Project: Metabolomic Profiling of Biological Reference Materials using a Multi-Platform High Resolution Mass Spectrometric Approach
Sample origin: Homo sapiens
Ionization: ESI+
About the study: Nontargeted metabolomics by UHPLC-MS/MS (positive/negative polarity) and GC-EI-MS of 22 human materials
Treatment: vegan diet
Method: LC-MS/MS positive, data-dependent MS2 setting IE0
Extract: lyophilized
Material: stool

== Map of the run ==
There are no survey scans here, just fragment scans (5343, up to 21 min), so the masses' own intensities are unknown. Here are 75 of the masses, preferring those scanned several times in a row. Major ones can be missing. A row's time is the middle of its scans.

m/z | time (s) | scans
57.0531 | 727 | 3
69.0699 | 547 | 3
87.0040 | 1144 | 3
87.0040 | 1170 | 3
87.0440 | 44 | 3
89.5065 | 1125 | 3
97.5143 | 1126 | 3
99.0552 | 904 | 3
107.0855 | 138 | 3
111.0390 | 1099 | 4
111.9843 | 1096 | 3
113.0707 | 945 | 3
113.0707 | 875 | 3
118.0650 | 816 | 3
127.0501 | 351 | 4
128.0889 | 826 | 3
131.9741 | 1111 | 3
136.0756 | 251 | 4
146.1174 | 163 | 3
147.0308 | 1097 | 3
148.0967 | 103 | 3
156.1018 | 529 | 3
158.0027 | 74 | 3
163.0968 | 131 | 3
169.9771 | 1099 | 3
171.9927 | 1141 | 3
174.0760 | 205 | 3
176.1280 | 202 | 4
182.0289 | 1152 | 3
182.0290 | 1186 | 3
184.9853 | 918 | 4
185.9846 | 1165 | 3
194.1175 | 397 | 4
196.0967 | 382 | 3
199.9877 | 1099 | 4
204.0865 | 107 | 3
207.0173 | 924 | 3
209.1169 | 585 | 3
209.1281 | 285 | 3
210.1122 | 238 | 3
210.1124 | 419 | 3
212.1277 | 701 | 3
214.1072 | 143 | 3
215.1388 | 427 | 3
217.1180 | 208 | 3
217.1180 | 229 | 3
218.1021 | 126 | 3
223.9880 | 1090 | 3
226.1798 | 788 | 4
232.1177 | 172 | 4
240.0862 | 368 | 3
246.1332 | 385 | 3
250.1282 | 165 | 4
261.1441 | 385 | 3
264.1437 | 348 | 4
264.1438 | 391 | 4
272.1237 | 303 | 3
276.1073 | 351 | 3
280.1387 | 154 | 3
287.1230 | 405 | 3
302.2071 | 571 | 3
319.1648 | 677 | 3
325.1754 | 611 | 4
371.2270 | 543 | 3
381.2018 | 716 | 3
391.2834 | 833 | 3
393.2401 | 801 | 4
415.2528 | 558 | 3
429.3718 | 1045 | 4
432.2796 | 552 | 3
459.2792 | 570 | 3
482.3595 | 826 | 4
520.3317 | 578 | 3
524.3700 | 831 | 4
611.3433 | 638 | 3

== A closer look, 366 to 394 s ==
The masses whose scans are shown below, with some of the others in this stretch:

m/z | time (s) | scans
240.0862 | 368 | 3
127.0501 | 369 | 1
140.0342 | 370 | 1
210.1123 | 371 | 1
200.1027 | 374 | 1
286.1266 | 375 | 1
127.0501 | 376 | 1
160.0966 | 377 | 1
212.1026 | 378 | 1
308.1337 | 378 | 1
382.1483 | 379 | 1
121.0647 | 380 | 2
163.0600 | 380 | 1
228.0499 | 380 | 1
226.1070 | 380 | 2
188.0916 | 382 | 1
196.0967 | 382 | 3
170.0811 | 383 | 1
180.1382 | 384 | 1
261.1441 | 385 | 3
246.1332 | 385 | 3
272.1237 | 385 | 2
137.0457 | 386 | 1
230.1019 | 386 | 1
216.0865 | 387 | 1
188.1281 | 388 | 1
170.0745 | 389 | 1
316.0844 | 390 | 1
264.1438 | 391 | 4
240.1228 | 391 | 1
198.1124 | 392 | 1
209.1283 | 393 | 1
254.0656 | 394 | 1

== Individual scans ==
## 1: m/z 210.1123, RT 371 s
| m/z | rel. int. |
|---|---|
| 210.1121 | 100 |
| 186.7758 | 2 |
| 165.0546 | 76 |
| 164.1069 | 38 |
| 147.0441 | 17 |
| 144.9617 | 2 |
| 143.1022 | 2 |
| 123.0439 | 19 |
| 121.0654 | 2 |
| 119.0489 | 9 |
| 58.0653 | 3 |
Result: C11H16NO3+; most likely C11H15NO3 as [M+H]+. No structure assigned.
Possible structures for C11H15NO3 [M+H]+ (probability):
  CN(C)C(Cc1ccc(O)cc1)C(=O)O: 0.24
  something else: 0.76

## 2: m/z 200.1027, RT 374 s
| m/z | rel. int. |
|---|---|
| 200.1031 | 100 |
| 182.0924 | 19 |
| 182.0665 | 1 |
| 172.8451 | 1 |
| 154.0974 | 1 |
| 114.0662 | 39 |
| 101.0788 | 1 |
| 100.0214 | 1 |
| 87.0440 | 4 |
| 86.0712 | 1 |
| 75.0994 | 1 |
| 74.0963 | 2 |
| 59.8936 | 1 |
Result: C8H14N3O3+; most likely C8H13N3O3 as [M+H]+. No structure assigned. Likely class: Carboxylic acids and derivatives.
Possible structures for C8H13N3O3 [M+H]+ (probability):
  4-(2-imino-3-methyl-5-oxoimidazolidin-1-yl)butanoic acid, CN1CC(=O)N(CCCC(=O)O)C1=N: 0.41
  CN1CC(=O)NC1=NCCCC(=O)O (in silico): 0.05
  something else: 0.54

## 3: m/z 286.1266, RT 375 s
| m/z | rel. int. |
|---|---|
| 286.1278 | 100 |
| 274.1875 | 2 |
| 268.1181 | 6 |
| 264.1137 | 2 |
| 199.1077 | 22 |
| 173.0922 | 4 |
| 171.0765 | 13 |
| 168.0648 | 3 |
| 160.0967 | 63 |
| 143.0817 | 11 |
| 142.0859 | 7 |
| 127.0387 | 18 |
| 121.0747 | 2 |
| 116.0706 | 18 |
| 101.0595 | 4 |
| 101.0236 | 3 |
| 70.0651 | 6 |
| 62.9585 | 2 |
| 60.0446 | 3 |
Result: Small ions: 160.0967 C7H14NO3+, 143.0817 C6H11N2O2+, 142.0859 C7H12NO2+, 127.0387 C6H7O3+, 116.0706 C5H10NO2+.

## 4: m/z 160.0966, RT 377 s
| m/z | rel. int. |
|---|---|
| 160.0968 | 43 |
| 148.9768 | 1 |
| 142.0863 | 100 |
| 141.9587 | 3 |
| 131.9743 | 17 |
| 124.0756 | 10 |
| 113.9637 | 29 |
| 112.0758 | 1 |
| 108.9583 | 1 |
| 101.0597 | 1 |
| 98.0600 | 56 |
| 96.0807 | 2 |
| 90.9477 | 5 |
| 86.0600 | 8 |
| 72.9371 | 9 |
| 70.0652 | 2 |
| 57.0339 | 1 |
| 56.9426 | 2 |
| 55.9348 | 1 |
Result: C7H14NO3+; most likely C7H13NO3 as [M+H]+. No structure assigned.
Possible structures for C7H13NO3 [M+H]+ (probability):
  1-(2,3-dihydroxypropyl)pyrrolidin-2-one, O=C1CCCN1CC(O)CO (in silico): 0.17
  something else: 0.83

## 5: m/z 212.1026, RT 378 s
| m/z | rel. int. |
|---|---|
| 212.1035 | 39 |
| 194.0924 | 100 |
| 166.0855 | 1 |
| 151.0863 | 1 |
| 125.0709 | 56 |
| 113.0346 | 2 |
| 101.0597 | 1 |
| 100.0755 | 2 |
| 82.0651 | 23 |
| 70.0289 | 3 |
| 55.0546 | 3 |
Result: Assigned ions: 194.0924 C9H12N3O2+, 125.0709 C6H9N2O+. C9H14N3O3+; most likely C9H13N3O3 as [M+H]+. No structure assigned.

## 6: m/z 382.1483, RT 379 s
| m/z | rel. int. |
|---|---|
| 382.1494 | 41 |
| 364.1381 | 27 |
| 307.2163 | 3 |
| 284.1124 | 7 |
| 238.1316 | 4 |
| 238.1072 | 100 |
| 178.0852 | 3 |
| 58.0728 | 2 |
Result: Losses from the precursor: H2O to 364.1381. C18H24NO8+; most likely C18H23NO8 as [M+H]+. No structure assigned.

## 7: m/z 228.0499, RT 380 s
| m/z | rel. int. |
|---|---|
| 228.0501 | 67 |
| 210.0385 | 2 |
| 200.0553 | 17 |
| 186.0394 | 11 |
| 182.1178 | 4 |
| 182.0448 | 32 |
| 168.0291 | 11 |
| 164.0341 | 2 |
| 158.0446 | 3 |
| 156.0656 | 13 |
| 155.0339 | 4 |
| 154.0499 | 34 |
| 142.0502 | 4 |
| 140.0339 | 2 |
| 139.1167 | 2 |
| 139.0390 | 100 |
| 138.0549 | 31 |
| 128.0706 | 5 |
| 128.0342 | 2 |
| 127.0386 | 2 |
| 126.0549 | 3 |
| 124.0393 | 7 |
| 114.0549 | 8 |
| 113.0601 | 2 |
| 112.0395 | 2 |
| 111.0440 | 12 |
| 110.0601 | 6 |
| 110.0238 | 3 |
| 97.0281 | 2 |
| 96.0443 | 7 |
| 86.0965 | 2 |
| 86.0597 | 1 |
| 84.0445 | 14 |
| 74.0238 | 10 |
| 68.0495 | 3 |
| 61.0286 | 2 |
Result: Assigned ions: 182.0448 C8H8NO4+, 154.0499 C7H8NO3+, 139.0390 C7H7O3+. Ion formula C9H10NO6+; adduct and structure open.

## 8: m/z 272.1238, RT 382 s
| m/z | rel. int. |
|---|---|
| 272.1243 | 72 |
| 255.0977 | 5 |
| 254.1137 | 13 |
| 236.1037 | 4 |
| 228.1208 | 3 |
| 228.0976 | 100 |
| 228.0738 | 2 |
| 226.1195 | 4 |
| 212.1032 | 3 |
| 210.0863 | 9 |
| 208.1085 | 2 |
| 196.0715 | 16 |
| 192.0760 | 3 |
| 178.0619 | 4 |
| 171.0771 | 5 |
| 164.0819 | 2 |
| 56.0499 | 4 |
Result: Fragments: 254.1137 C11H16N3O4+, 228.0976 C9H14N3O4+, 210.0863 C9H12N3O3+, 196.0715 C8H10N3O3+. C11H18N3O5+; most likely C11H17N3O5 as [M+H]+. No structure assigned.
Possible structures for C11H17N3O5 [M+H]+ (probability):
  CC1CC2C(O)N=C(N)NC23C(O)C(=O)OC1C3O: 0.20
  something else: 0.80

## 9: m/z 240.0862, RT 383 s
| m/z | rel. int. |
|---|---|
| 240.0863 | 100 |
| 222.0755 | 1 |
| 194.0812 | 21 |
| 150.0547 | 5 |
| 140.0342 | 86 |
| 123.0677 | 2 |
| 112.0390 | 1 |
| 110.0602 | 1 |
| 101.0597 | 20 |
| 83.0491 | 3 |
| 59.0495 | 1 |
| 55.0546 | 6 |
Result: C11H14NO5+; most likely C11H13NO5 as [M+H]+. No structure assigned.

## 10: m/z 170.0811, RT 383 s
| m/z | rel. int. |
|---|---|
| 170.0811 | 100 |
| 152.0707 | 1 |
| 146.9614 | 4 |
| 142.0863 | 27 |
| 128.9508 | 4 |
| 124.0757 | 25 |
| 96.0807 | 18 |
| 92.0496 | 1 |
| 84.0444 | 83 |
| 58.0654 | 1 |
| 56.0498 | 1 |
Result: Ion formula C8H12NO3+; adduct and structure open.

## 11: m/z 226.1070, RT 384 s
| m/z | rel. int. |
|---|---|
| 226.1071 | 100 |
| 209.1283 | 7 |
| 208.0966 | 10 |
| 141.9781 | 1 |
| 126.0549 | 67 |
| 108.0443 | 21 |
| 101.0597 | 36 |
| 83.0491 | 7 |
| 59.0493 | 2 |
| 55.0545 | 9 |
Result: C11H16NO4+; most likely C11H15NO4 as [M+H]+. No structure assigned.

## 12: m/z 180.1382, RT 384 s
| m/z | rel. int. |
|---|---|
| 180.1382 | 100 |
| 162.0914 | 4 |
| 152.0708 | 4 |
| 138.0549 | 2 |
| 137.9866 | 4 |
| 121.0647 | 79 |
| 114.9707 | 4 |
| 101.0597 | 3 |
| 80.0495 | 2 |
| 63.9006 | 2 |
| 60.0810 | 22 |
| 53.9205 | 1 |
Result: [M]+ of C11H18NO: Candicine, C[N+](C)(C)CCc1ccc(O)cc1.
Possible structures for C11H18NO [M]+ (probability):
  Candicine, C[N+](C)(C)CCc1ccc(O)cc1: 0.93
  something else: 0.07

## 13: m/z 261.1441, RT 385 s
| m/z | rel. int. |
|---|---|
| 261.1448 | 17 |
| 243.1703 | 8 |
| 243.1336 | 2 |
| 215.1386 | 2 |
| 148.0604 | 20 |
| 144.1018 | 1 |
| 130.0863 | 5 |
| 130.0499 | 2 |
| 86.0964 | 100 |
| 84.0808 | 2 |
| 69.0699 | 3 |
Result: Fragment formulas: 215.1386 C10H19N2O3+, 148.0604 C5H10NO4+, 130.0863 C6H12NO2+, 130.0499 C5H8NO3+, 86.0964 C5H12N+, 69.0699 C5H9+. Level 3: C11H20N2O5 | [M+H]+ | Leu-Glu or isomer | OC(=O)C(CCC(=O)O)NC(=O)C(N)CC(C)C The spectrum does not separate it from Isoleucylglutamate (CCC(C)C(N)C(=O)NC(CCC(=O)O)C(=O)O).

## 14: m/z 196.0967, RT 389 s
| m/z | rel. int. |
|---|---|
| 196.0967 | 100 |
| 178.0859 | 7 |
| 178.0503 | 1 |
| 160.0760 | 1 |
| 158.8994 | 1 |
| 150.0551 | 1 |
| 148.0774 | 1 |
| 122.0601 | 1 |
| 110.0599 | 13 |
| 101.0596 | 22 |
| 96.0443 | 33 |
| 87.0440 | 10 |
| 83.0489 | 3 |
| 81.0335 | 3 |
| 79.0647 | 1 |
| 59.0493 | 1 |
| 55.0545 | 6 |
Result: Fragments: 101.0596 C5H9O2+, 96.0443 C5H6NO+. Ion formula C10H14NO3+; adduct and structure open.
Possible structures for C10H13NO3 [M+H]+ (probability):
  5-(4-oxo-1-pyridinyl)pentanoic acid, O=C(O)CCCCn1ccc(=O)cc1: 0.14
  O=C([O-])CCCC[n+]1cccc(O)c1 (in silico): 0.03
  something else: 0.83

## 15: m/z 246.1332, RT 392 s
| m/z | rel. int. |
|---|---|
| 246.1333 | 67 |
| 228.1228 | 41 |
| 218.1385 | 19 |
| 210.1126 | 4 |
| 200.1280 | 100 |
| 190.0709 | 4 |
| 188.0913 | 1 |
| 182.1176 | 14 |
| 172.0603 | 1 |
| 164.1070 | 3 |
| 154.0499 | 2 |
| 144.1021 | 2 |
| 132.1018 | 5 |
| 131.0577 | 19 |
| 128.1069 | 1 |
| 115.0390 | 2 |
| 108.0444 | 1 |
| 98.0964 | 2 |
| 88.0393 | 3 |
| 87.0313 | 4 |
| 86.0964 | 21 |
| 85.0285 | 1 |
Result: Fragments: 228.1228 C11H18NO4+, 200.1280 C10H18NO3+. Ion formula C11H20NO5+; adduct and structure open.

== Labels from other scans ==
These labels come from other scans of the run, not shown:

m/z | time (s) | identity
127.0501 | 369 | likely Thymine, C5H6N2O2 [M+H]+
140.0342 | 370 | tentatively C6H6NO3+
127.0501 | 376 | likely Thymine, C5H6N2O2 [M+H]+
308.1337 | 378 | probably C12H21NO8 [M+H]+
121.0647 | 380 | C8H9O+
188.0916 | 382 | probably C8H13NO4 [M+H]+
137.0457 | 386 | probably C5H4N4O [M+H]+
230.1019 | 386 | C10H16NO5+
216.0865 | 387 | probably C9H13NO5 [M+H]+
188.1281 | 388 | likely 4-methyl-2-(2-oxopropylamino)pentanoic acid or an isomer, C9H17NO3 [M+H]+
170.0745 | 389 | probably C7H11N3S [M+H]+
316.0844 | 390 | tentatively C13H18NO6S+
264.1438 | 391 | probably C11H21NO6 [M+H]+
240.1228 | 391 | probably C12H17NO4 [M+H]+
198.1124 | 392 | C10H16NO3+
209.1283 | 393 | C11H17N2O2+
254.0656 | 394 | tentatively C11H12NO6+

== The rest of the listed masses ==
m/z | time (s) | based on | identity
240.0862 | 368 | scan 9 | probably C11H13NO5 [M+H]+
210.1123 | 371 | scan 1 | probably C11H15NO3 [M+H]+
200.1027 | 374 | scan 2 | probably C8H13N3O3 [M+H]+
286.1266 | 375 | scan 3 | not assigned
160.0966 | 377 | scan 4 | probably C7H13NO3 [M+H]+
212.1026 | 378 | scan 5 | probably C9H13N3O3 [M+H]+
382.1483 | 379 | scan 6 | probably C18H23NO8 [M+H]+
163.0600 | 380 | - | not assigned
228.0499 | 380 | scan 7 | C9H10NO6+
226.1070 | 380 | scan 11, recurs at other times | probably C11H15NO4 [M+H]+ (perhaps background, or a peak's tail)
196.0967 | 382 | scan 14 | C10H14NO3+
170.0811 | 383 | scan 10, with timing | probably [M+H-H2O]+ of the molecule that gives 188.0916 (C8H13NO4)
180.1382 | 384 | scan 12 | Candicine, C11H18NO [M]+
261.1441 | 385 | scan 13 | tentatively Leu-Glu or an isomer, C11H20N2O5 [M+H]+
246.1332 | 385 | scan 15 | C11H20NO5+
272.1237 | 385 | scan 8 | probably C11H17N3O5 [M+H]+

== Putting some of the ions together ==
- At 382 s, 2 masses probably come from one molecule, C8H13NO4: 188.0916 [M+H]+ and 170.0811 [M+H-H2O]+.